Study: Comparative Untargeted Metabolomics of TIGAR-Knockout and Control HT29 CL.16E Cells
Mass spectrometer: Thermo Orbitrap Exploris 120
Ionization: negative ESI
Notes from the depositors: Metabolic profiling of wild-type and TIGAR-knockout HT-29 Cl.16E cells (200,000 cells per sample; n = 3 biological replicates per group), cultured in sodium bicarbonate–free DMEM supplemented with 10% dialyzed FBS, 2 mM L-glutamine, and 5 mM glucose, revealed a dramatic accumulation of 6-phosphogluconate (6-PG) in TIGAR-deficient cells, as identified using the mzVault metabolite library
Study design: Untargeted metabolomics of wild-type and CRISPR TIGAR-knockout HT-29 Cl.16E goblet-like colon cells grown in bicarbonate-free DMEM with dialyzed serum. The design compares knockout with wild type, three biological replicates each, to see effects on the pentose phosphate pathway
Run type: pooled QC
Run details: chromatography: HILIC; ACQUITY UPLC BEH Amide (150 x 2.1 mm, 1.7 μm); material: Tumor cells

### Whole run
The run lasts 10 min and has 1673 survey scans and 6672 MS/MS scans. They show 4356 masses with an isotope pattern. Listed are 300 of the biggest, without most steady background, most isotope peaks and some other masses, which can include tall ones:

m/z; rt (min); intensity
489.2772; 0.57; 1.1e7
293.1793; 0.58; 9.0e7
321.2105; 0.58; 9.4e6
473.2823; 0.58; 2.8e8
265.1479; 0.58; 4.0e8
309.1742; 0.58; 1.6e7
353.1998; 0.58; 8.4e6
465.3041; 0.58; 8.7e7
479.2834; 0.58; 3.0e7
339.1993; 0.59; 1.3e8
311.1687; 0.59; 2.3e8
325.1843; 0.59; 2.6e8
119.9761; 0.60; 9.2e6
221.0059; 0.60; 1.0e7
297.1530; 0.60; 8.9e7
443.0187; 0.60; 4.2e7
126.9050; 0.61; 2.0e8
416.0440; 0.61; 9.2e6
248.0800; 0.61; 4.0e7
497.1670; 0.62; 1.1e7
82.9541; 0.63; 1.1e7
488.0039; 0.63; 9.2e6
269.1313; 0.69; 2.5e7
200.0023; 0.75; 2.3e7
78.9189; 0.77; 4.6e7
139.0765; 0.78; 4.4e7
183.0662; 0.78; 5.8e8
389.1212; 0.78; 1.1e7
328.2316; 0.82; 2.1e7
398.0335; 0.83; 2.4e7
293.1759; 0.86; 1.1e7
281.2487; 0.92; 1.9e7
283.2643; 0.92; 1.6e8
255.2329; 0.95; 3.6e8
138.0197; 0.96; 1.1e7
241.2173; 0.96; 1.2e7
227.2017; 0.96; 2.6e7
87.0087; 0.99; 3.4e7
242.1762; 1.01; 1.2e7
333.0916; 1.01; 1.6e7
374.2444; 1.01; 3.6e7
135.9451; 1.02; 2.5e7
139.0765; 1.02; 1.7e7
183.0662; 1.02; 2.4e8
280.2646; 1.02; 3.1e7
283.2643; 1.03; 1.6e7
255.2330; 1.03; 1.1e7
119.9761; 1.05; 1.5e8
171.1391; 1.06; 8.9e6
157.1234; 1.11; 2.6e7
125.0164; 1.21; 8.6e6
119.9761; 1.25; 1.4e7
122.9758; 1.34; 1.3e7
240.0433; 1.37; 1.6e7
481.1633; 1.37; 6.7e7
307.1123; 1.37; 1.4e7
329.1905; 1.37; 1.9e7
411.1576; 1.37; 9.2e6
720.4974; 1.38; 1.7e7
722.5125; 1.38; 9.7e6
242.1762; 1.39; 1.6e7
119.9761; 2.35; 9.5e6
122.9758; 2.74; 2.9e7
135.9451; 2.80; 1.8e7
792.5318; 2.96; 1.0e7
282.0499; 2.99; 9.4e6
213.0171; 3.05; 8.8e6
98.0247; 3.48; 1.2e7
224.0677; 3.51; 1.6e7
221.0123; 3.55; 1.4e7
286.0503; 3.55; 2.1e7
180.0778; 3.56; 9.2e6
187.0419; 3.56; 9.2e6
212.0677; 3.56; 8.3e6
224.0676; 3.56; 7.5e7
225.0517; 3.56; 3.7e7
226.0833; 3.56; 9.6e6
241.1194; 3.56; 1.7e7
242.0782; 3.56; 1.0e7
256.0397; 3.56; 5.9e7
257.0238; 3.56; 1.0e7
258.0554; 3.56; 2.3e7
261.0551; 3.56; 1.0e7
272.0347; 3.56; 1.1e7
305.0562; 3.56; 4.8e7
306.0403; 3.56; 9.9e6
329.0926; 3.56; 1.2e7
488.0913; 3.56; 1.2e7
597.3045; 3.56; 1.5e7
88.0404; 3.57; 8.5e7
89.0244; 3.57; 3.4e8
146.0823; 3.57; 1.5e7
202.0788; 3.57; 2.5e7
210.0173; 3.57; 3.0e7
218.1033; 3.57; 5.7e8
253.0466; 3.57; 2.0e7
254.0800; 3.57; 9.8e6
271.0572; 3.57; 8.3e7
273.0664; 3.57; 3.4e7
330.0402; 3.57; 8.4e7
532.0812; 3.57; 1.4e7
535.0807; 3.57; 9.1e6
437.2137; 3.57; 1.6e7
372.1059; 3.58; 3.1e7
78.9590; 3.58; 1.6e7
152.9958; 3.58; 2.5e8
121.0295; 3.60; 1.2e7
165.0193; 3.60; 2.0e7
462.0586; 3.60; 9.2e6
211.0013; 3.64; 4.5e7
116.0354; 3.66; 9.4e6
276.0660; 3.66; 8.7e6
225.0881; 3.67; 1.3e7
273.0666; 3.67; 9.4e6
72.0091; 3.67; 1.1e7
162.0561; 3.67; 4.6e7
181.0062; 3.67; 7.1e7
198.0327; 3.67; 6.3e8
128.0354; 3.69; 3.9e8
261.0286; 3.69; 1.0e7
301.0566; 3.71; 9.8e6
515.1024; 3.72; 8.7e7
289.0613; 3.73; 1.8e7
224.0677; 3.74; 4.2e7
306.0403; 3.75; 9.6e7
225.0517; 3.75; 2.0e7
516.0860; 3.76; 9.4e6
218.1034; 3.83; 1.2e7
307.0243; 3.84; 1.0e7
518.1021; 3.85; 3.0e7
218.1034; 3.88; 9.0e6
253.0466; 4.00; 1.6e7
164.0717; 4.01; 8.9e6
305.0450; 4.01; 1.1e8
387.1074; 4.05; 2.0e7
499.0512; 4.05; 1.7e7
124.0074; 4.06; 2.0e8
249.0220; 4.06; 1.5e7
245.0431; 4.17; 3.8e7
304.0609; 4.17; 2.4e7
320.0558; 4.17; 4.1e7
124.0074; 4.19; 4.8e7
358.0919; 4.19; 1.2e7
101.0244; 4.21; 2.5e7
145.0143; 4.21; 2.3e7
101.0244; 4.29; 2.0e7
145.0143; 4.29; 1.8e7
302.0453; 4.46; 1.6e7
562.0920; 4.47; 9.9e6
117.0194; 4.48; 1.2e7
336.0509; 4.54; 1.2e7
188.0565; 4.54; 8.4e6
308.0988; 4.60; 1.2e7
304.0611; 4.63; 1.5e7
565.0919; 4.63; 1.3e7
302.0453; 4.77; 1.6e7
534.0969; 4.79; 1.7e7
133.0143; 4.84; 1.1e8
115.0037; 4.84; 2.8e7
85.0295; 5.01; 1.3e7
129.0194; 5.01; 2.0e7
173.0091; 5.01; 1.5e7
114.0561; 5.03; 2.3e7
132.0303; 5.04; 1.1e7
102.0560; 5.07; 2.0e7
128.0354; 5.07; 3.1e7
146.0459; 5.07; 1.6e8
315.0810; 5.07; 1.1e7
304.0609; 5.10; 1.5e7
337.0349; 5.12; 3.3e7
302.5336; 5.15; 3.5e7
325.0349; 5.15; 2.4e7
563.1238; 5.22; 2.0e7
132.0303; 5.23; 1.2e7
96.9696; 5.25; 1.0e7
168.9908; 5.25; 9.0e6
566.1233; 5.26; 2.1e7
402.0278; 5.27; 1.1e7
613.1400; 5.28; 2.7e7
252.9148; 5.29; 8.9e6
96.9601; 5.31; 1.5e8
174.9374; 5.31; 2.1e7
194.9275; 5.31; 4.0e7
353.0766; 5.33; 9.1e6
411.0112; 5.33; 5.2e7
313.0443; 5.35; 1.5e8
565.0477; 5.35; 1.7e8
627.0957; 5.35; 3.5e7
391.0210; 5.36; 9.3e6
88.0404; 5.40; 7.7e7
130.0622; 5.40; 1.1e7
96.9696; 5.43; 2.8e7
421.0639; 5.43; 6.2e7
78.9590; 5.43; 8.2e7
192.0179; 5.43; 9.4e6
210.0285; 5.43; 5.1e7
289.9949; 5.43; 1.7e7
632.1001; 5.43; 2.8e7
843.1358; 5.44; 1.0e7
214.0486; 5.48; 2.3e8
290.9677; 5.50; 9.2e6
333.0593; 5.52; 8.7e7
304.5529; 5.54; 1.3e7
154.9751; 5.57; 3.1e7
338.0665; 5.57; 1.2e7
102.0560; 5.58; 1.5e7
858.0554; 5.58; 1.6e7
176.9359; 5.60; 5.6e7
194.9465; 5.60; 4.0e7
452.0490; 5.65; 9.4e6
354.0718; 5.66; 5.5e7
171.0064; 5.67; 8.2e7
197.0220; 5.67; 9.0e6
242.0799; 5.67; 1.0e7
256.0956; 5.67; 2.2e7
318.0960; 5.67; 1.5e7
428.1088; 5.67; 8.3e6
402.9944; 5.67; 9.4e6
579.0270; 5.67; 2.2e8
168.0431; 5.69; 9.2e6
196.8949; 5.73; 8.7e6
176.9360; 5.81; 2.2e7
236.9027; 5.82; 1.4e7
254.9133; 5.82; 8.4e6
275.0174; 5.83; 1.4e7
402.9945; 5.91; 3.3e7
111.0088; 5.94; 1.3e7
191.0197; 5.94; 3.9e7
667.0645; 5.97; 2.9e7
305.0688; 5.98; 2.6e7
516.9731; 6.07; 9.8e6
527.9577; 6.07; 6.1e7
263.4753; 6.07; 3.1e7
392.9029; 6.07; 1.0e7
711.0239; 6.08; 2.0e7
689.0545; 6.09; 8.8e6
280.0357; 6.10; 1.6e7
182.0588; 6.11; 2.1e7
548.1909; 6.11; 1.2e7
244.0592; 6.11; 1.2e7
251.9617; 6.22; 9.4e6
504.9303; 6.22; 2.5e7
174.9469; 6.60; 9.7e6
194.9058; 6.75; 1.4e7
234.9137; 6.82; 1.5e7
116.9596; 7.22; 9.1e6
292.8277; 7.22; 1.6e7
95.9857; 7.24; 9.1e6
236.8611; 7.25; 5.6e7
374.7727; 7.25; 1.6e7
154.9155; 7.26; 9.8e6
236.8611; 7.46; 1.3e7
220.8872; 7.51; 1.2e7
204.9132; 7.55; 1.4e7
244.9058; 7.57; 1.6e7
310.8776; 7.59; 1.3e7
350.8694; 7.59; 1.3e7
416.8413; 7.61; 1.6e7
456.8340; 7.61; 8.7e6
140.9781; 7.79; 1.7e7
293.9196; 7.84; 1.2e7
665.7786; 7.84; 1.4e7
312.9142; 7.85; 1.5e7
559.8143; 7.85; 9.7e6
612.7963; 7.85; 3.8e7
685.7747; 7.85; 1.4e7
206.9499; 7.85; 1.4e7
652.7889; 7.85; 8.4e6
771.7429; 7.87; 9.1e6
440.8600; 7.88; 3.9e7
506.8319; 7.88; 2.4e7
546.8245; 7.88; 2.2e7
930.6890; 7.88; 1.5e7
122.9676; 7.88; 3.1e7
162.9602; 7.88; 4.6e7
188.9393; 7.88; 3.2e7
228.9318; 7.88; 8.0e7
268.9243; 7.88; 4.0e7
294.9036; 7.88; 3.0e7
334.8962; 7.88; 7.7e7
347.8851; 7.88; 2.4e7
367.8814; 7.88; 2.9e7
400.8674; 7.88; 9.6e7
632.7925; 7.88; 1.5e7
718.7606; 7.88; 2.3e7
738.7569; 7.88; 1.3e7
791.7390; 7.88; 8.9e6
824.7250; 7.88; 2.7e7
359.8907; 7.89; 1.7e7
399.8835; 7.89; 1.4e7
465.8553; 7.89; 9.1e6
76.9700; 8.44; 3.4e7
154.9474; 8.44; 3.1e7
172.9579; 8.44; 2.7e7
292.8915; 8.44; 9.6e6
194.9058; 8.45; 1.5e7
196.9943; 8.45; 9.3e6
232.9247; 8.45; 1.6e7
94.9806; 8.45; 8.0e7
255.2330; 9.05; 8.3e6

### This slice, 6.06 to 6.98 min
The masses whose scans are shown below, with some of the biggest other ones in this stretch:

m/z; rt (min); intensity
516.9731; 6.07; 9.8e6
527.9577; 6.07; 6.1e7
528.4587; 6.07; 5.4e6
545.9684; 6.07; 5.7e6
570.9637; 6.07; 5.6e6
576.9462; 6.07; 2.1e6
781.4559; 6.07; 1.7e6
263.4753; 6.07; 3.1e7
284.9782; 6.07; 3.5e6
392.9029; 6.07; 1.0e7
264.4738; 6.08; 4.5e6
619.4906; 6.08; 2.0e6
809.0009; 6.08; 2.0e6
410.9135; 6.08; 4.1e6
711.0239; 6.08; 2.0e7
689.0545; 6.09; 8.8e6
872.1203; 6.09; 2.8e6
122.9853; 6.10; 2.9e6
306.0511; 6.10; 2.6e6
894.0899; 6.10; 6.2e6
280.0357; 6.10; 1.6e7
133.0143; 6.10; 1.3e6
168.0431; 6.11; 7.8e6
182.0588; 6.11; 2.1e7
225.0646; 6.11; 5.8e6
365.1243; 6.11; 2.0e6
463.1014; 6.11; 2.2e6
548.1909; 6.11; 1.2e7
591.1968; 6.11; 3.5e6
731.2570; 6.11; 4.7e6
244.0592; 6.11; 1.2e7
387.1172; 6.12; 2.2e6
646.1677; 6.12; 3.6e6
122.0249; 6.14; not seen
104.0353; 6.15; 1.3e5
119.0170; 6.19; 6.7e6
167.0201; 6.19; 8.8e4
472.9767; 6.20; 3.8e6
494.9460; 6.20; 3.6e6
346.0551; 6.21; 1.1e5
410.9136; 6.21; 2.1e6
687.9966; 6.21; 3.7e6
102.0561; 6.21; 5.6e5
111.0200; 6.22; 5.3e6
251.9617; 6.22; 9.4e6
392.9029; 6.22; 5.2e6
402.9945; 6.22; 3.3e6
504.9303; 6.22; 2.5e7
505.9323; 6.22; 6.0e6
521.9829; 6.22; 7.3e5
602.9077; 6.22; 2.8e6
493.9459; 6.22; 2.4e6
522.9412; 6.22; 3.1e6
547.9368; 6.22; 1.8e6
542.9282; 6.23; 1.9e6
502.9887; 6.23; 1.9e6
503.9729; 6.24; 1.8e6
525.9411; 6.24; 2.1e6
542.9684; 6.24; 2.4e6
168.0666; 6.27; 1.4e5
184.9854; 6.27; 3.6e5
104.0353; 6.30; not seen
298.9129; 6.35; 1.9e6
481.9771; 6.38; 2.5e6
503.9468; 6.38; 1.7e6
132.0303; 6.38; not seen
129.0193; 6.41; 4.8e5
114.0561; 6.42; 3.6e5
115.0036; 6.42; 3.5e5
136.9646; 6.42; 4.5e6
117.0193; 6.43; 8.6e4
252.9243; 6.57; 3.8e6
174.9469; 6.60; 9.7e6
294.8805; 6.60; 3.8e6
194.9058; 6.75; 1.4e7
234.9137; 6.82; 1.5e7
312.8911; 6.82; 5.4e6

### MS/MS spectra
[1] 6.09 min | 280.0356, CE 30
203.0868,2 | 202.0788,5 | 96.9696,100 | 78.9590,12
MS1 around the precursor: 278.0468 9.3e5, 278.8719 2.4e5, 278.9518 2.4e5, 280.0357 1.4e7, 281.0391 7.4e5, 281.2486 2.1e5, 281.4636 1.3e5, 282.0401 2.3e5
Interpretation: Reads as inorganic or metal-containing ion. Confidence 0.80.

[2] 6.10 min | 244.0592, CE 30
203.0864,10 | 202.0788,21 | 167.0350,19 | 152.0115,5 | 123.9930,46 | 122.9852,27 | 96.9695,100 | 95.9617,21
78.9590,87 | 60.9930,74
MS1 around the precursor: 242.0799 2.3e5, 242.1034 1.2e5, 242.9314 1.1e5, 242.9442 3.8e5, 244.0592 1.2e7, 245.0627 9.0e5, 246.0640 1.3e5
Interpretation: Level 4: C6H15NO7P-.
Annotated peaks: 60.9930 CHO3- | 78.9590 O3P- | 96.9695 H2O4P- | 122.9852 C2H4O4P- | 152.0115 C3H7NO4P- (loss of C3H8O3)

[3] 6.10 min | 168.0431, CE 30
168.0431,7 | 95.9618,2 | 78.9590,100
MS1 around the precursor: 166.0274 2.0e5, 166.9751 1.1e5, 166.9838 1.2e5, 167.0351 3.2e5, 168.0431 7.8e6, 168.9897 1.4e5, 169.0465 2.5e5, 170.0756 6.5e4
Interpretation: Likely formula C4H12NO4P ([M-H]-, ion C4H11NO4P-). Confidence 0.97.
Chance of each structure for C4H12NO4P [M-H]-: Demanyl phosphate, CN(C)CCOP(=O)(O)O (0.15) | 3-aminobutan-2-yl dihydrogen phosphate, CC(N)C(C)OP(=O)(O)O (0.05) | 2-(ethylamino)ethyl dihydrogen phosphate, CCNCCOP(=O)(O)O (0.04) | other (0.76)
Annotated peaks: 78.9590 O3P- (loss of C4H11NO) | 168.0431 C4H11NO4P- (precursor)

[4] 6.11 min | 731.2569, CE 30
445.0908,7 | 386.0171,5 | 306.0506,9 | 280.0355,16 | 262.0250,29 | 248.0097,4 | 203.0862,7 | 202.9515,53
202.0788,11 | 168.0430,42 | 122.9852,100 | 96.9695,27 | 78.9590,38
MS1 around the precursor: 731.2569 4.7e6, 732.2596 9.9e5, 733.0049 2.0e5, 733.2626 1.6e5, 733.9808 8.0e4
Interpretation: Formula candidates: C28H49N2O16P2-, score 0.12. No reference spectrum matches.

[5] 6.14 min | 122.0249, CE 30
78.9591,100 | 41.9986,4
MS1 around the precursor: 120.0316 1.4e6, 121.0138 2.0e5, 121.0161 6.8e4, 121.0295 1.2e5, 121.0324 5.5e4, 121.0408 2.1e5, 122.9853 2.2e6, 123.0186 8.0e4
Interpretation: Best ion formula, uncertain: C6H4NO2-. This scan alone may not settle the call. Some main peaks are unassigned, so the spectrum may be mixed.

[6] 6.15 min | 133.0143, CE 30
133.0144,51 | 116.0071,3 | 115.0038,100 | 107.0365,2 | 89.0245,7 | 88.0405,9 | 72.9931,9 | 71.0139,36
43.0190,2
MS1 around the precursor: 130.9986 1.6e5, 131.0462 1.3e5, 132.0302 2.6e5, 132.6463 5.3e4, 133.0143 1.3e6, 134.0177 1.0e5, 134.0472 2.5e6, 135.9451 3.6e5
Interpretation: Ion formula C4H5O5-; adduct and structure open. Confidence 1.00. Likely class: Hydroxy acids and derivatives. May be an in-source fragment.
Annotated peaks: 71.0139 C3H3O2- (loss of CH2O3) | 72.9931 C2HO3- (loss of C2H4O2) | 89.0245 C3H5O3- (loss of CO2) | 115.0038 C4H3O4- (loss of H2O) | 133.0144 C4H5O5- (precursor)

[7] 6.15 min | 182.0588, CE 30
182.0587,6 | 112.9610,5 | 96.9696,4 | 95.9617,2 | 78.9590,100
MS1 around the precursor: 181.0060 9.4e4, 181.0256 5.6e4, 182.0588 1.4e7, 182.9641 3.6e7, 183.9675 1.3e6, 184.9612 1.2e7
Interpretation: Likely formula C5H14NO4P ([M-H]-, ion C5H13NO4P-). Confidence 0.93.
Annotated peaks: 78.9590 O3P- | 182.0587 C5H13NO4P- (precursor)

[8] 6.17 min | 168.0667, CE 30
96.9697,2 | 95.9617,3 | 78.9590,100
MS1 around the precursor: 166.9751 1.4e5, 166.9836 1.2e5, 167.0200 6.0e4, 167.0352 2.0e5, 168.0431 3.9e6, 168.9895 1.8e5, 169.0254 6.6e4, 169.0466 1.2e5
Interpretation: Reads as inorganic or metal-containing ion. This scan alone may not settle the call. Confidence 0.78. The spectrum may be mixed.

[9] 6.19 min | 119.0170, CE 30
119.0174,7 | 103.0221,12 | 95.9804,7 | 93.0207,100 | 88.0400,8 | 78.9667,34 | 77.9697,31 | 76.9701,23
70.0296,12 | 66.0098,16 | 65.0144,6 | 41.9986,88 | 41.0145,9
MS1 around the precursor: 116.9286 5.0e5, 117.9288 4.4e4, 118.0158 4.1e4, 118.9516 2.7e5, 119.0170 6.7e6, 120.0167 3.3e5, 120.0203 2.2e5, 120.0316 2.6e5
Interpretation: Losses from the precursor: C3H6 to 76.9701. No formula scored well. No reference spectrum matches.

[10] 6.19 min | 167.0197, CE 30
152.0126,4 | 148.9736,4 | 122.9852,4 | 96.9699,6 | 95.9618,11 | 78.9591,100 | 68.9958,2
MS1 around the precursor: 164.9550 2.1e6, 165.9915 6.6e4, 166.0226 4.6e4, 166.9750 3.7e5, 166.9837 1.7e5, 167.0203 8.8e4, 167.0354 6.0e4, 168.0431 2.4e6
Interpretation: Reads as inorganic or metal-containing ion. Confidence 0.80. The spectrum may be mixed.

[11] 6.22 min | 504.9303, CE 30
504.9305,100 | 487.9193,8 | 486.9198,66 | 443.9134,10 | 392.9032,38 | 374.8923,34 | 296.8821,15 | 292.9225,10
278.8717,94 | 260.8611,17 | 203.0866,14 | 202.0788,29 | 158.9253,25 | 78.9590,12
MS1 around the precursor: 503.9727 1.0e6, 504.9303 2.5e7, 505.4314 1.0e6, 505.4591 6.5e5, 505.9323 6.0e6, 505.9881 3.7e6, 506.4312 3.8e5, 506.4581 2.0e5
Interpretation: Reads as inorganic or metal-containing ion. Confidence 0.80.

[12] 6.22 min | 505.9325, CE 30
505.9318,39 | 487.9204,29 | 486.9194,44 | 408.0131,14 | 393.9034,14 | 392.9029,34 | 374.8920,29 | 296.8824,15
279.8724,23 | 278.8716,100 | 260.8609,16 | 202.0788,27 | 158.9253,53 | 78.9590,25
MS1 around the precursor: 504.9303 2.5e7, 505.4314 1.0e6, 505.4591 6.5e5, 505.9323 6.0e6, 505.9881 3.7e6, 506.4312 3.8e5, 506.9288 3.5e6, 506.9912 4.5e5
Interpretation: Reads as inorganic or metal-containing ion. Confidence 0.80. The spectrum may be mixed.

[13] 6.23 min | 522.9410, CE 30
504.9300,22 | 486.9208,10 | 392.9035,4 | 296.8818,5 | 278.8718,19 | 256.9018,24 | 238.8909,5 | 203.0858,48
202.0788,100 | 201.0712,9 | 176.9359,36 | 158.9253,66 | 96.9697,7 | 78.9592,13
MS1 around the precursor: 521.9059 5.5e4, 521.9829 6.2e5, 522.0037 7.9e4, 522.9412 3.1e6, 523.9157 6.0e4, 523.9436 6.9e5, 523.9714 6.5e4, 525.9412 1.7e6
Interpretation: Reads as inorganic or metal-containing ion. Confidence 0.80.

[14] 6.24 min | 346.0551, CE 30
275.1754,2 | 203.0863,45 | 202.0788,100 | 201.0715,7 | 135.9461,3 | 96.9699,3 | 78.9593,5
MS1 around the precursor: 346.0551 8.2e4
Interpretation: Best ion formula, uncertain: C10H13N5O7P-. Some main peaks are unassigned, so the spectrum may be mixed.

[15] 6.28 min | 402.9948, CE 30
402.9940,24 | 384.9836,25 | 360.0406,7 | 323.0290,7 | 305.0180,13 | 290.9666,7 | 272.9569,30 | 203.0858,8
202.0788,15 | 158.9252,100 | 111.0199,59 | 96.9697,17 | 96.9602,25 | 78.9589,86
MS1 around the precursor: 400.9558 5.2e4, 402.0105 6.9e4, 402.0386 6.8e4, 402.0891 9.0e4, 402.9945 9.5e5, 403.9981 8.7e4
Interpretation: C9H14N2O12P2, seen as [M-H]-. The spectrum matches Uridine 5'-diphosphate, O=c1ccn(C2OC(COP(=O)(O)OP(=O)(O)O)C(O)C2O)c(=O)[nH]1 (MSI level 2).
Annotated peaks: 78.9589 O3P- metaphosphate | 96.9697 H2O4P- dihydrogen phosphate | 111.0199 C4H3N2O2- (piece *n1ccc(=O)[nH]c1=O) | 272.9569 C5H7O9P2- | 290.9666 C7H4N2O9P- | 305.0180 C9H10N2O8P- (piece *P(=O)(O)OCC1OC(n2ccc(=O)[nH]c2=O)C(O)C1O) | 323.0290 C9H12N2O9P- (piece *OP(=O)(O)OCC1OC(n2ccc(=O)[nH]c2=O)C(O)C1O) | 384.9836 C9H11N2O11P2- (loss of H2O) | 402.9940 C9H13N2O12P2- (precursor)

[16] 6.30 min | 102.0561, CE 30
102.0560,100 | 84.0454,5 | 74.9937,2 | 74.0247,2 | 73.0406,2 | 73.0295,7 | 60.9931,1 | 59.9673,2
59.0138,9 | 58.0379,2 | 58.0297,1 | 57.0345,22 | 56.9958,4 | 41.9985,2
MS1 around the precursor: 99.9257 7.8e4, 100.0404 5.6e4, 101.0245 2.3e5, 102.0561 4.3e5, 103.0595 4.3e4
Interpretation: Ion formula C4H8NO2-; adduct and structure open. Confidence 1.00.
Annotated peaks: 41.9985 CNO- (loss of C3H8O) | 57.0345 C3H5O- (loss of CH3NO) | 58.0297 C2H4NO- (loss of C2H4O) | 59.0138 C2H3O2- (loss of C2H5N) | 73.0295 C3H5O2- (loss of CH3N) | 74.0247 C2H4NO2- (loss of C2H4) | 84.0454 C4H6NO- (loss of H2O) | 102.0560 C4H8NO2- (precursor)

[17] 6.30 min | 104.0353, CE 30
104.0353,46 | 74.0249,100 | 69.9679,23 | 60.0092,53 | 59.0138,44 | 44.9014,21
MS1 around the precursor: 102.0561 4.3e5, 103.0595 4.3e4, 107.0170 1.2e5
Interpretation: Likely formula C3H7NO3 ([M-H]-, ion C3H6NO3-). Confidence 0.94.
Chance of each structure for C3H7NO3 [M-H]-: N,2-dihydroxy-N-methylacetamide, CN(O)C(=O)CO (in silico) (0.10) | SERINE, NC(CO)C(=O)O (0.10) | 3-(hydroxyamino)propanoic acid, O=C(O)CCNO (0.03) | other (0.77)
Annotated peaks: 59.0138 C2H3O2- (loss of CH3NO) | 60.0092 CH2NO2- (loss of C2H4O) | 74.0249 C2H4NO2- (loss of CH2O) | 104.0353 C3H6NO3- (precursor)

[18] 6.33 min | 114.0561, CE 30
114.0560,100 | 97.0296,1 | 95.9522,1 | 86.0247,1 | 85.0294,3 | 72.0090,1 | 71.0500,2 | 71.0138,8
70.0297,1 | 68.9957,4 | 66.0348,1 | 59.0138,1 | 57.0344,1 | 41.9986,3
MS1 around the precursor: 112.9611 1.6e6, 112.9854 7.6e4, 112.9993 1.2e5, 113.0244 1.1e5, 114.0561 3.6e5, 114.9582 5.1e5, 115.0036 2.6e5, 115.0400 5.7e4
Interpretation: Ion formula C5H8NO2-; adduct and structure open. Confidence 1.00.
Annotated peaks: 41.9986 CNO- (loss of C4H8O) | 57.0344 C3H5O- (loss of C2H3NO) | 59.0138 C2H3O2- (loss of C3H5N) | 66.0348 C4H4N- (loss of CH4O2) | 70.0297 C3H4NO- (loss of C2H4O) | 71.0138 C3H3O2- (loss of C2H5N) | 71.0500 C4H7O- (loss of HNCO) | 72.0090 C2H2NO2- (loss of C3H6) | 85.0294 C4H5O2- (loss of CH3N) | 86.0247 C3H4NO2- (loss of C2H4) | 97.0296 C5H5O2- (loss of NH3) | 114.0560 C5H8NO2- (precursor)

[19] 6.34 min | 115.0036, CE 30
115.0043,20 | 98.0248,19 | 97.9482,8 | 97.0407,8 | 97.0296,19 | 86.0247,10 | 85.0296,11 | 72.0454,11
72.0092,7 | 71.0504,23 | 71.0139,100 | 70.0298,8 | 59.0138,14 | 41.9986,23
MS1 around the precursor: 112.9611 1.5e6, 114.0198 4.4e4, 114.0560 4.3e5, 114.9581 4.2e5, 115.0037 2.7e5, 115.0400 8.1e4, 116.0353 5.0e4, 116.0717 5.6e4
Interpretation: Ion formula C4H3O4-; adduct and structure open. Confidence 1.00.
Annotated peaks: 59.0138 C2H3O2- (loss of C2O2) | 71.0139 C3H3O2- (loss of CO2) | 115.0043 C4H3O4- (precursor)

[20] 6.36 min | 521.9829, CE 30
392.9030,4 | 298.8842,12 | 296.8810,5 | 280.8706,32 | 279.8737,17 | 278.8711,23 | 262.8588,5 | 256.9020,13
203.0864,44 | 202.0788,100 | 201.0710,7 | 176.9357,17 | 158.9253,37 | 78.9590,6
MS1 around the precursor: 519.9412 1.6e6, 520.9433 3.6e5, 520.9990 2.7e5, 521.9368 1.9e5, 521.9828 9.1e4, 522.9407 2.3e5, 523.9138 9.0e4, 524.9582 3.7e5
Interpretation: Ion formula C10H15N5O14P3-; adduct and structure open. The spectrum may be mixed.

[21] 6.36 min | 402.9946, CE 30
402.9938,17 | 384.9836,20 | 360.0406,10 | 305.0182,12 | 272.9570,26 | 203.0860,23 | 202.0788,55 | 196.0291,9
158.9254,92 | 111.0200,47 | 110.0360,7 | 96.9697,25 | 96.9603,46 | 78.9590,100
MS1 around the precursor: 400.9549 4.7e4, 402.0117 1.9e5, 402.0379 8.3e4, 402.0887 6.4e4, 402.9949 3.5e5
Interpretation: [M-H]- of C9H14N2O12P2: Uridine 5'-diphosphate, O=c1ccn(C2OC(COP(=O)(O)OP(=O)(O)O)C(O)C2O)c(=O)[nH]1, or an isomer much like it. Confidence 0.93. Likely class: Pyrimidine nucleotides.
Chance of each structure for C9H14N2O12P2 [M-H]-: Uridine 5'-diphosphate, O=c1ccn(C2OC(COP(=O)(O)OP(=O)(O)O)C(O)C2O)c(=O)[nH]1 (0.26) | other (0.74)
Annotated peaks: 78.9590 O3P- | 96.9697 H2O4P- | 111.0200 C4H3N2O2- | 272.9570 C5H7O9P2- | 305.0182 C9H10N2O8P- (loss of H3PO4) | 384.9836 C9H11N2O11P2- (loss of H2O) | 402.9938 C9H13N2O12P2- (precursor)

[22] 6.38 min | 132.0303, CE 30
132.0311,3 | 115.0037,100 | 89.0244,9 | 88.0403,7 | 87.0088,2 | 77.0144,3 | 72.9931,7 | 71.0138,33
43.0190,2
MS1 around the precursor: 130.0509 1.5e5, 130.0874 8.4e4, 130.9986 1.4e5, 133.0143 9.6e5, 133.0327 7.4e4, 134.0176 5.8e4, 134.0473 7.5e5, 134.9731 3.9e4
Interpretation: Ion formula C4H6NO4-; adduct and structure open. Confidence 1.00. Likely class: Carboxylic acids and derivatives.
Annotated peaks: 71.0138 C3H3O2- (loss of CH3NO2) | 72.9931 C2HO3- (loss of C2H5NO) | 88.0403 C3H6NO2- (loss of CO2) | 89.0244 C3H5O3- (loss of HNCO) | 115.0037 C4H3O4- (loss of NH3) | 132.0311 C4H6NO4- (precursor)

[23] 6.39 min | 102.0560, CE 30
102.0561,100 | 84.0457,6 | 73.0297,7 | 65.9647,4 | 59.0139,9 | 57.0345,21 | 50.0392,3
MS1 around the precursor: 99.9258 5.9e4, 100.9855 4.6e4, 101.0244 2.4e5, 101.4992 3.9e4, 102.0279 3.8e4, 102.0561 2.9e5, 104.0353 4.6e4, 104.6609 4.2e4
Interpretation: Ion formula C4H8NO2-; adduct and structure open. Confidence 1.00.
Annotated peaks: 57.0345 C3H5O- (loss of CH3NO) | 59.0139 C2H3O2- (loss of C2H5N) | 73.0297 C3H5O2- (loss of CH3N) | 84.0457 C4H6NO- (loss of H2O) | 102.0561 C4H8NO2- (precursor)

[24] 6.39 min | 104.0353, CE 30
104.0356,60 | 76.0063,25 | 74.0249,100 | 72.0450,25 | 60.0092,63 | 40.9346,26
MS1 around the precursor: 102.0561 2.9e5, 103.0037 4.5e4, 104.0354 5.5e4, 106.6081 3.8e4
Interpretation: Likely formula C3H7NO3 ([M-H]-, ion C3H6NO3-). Confidence 0.96.
Chance of each structure for C3H7NO3 [M-H]-: SERINE, NC(CO)C(=O)O (0.37) | 2,3-dihydroxypropanamide, NC(=O)C(O)CO (0.04) | other (0.59)
Annotated peaks: 60.0092 CH2NO2- (loss of C2H4O) | 74.0249 C2H4NO2- (loss of CH2O) | 104.0356 C3H6NO3- (precursor)

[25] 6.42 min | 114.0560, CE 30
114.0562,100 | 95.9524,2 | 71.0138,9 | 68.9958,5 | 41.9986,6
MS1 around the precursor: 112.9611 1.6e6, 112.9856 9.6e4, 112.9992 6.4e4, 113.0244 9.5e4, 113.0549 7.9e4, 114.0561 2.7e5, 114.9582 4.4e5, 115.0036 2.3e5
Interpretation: Ion formula C5H8NO2-; adduct and structure open. Confidence 1.00.
Annotated peaks: 41.9986 CNO- (loss of C4H8O) | 71.0138 C3H3O2- (loss of C2H5N) | 114.0562 C5H8NO2- (precursor)

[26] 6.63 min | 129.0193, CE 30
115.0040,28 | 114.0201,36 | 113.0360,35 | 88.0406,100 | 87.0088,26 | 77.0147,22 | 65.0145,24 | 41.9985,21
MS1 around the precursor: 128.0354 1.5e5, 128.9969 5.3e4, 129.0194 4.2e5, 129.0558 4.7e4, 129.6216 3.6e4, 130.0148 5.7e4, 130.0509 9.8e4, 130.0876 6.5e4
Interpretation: Ion formula C5H5O4-; adduct and structure open. Some main peaks are unassigned, so the spectrum may be mixed.

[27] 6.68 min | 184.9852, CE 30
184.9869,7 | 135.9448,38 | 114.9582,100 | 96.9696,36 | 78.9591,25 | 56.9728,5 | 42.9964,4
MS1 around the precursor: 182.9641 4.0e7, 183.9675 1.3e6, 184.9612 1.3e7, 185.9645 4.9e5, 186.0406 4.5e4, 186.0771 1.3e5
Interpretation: Best ion formula, uncertain: C3H6O7P-. This ion alone may not settle the call. The spectrum may be mixed.

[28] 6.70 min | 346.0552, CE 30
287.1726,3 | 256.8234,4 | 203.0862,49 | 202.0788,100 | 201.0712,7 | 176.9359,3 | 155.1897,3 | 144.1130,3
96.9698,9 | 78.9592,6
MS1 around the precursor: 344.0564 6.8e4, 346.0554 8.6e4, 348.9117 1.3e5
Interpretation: Best ion formula, uncertain: C10H13N5O7P-. Some main peaks are unassigned, so the spectrum may be mixed.

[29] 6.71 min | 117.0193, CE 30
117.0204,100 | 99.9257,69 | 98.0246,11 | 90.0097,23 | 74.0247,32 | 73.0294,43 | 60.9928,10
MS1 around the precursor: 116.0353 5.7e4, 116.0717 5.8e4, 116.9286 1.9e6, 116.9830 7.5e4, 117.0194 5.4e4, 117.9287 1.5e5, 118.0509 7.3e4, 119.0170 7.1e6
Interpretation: Ion formula C4H5O4-; adduct and structure open. The spectrum may be mixed.

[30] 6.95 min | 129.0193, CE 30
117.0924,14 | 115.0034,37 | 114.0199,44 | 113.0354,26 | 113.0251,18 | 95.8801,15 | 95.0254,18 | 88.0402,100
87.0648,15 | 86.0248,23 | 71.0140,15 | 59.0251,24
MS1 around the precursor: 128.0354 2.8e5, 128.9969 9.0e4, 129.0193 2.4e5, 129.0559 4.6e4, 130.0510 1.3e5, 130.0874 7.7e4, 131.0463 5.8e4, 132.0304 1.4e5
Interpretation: Best ion formula, uncertain: C5H5O4-. Some main peaks are unassigned, so the spectrum may be mixed.

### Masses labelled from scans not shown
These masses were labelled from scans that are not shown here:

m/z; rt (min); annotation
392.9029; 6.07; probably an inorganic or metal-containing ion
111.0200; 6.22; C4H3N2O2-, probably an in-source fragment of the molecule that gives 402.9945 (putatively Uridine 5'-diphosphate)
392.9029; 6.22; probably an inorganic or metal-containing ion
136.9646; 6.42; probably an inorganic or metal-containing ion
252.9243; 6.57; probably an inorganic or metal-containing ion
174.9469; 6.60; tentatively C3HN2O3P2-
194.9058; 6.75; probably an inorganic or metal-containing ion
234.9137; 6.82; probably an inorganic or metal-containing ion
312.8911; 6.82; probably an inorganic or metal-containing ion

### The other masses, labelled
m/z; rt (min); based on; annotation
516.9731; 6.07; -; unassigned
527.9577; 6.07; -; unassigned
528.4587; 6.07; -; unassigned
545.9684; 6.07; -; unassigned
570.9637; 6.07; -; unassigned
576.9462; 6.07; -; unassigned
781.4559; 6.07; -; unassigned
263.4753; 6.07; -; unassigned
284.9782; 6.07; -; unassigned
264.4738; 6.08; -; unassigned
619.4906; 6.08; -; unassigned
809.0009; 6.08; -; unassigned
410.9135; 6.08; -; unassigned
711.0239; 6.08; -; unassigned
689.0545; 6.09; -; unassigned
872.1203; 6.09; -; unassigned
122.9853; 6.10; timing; probably an in-source fragment of the molecule that gives 244.0592 (C6H15NO7P-)
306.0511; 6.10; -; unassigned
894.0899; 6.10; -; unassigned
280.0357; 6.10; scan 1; probably an inorganic or metal-containing ion
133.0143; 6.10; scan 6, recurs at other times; C4H5O5- (perhaps background, or a peak's tail)
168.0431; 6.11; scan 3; probably C4H12NO4P [M-H]-
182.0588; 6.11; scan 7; probably C5H14NO4P [M-H]-
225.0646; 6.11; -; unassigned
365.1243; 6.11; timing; probably [2M-H]- of the molecule that gives 182.0588 (C5H14NO4P)
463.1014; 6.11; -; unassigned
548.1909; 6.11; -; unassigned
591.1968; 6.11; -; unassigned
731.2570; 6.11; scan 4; unassigned
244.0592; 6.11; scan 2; C6H15NO7P-
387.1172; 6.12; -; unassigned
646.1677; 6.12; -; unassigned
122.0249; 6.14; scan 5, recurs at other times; tentatively C6H4NO2- (the spectrum may be mixed) (not in the survey scan, so doubtful) (perhaps background, or a peak's tail)
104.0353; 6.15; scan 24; probably C3H7NO3 [M-H]-
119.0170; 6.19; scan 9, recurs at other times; unassigned (perhaps background, or a peak's tail)
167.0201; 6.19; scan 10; probably an inorganic or metal-containing ion
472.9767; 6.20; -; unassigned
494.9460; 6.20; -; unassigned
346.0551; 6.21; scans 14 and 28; tentatively C10H13N5O7P- (the spectrum may be mixed)
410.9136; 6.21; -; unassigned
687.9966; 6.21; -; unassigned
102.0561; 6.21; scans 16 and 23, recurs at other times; C4H8NO2- (perhaps background, or a peak's tail)
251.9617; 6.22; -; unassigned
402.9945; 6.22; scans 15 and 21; putatively Uridine 5'-diphosphate, C9H14N2O12P2 [M-H]-
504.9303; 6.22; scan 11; probably an inorganic or metal-containing ion
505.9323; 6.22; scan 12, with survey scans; probably an isotope peak of 504.9303
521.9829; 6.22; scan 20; probably C10H15N5O14P3- (the spectrum may be mixed)
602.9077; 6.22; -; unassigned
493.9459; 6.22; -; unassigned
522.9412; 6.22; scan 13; probably an inorganic or metal-containing ion
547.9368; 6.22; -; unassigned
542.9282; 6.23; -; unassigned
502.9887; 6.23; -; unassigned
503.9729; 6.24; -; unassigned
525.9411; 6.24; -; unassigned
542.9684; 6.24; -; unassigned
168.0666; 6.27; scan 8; probably an inorganic or metal-containing ion
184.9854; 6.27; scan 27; tentatively C3H6O7P- (the spectrum may be mixed)
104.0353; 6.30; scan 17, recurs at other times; probably C3H7NO3 [M-H]- (not in the survey scan, so doubtful) (perhaps background, or a peak's tail)
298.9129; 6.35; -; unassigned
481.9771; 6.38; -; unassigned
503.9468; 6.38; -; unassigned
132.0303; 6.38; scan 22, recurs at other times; C4H6NO4- (not in the survey scan, so doubtful) (perhaps background, or a peak's tail)
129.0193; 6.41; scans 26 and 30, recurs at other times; probably C5H5O4- (the spectrum may be mixed) (perhaps background, or a peak's tail)
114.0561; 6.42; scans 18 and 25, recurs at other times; C5H8NO2- (perhaps background, or a peak's tail)
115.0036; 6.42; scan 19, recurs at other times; C4H3O4- (perhaps background, or a peak's tail)
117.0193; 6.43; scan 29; probably C4H5O4- (the spectrum may be mixed)
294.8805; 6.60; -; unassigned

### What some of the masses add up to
- At 6.11 min, 2 masses probably come from one molecule, C5H14NO4P: 182.0588 [M-H]- and 365.1243 [2M-H]-.
- At 6.22 min, 2 masses probably come from one molecule, putatively Uridine 5'-diphosphate (C9H14N2O12P2): 402.9945 [M-H]- and 111.0200 fragment.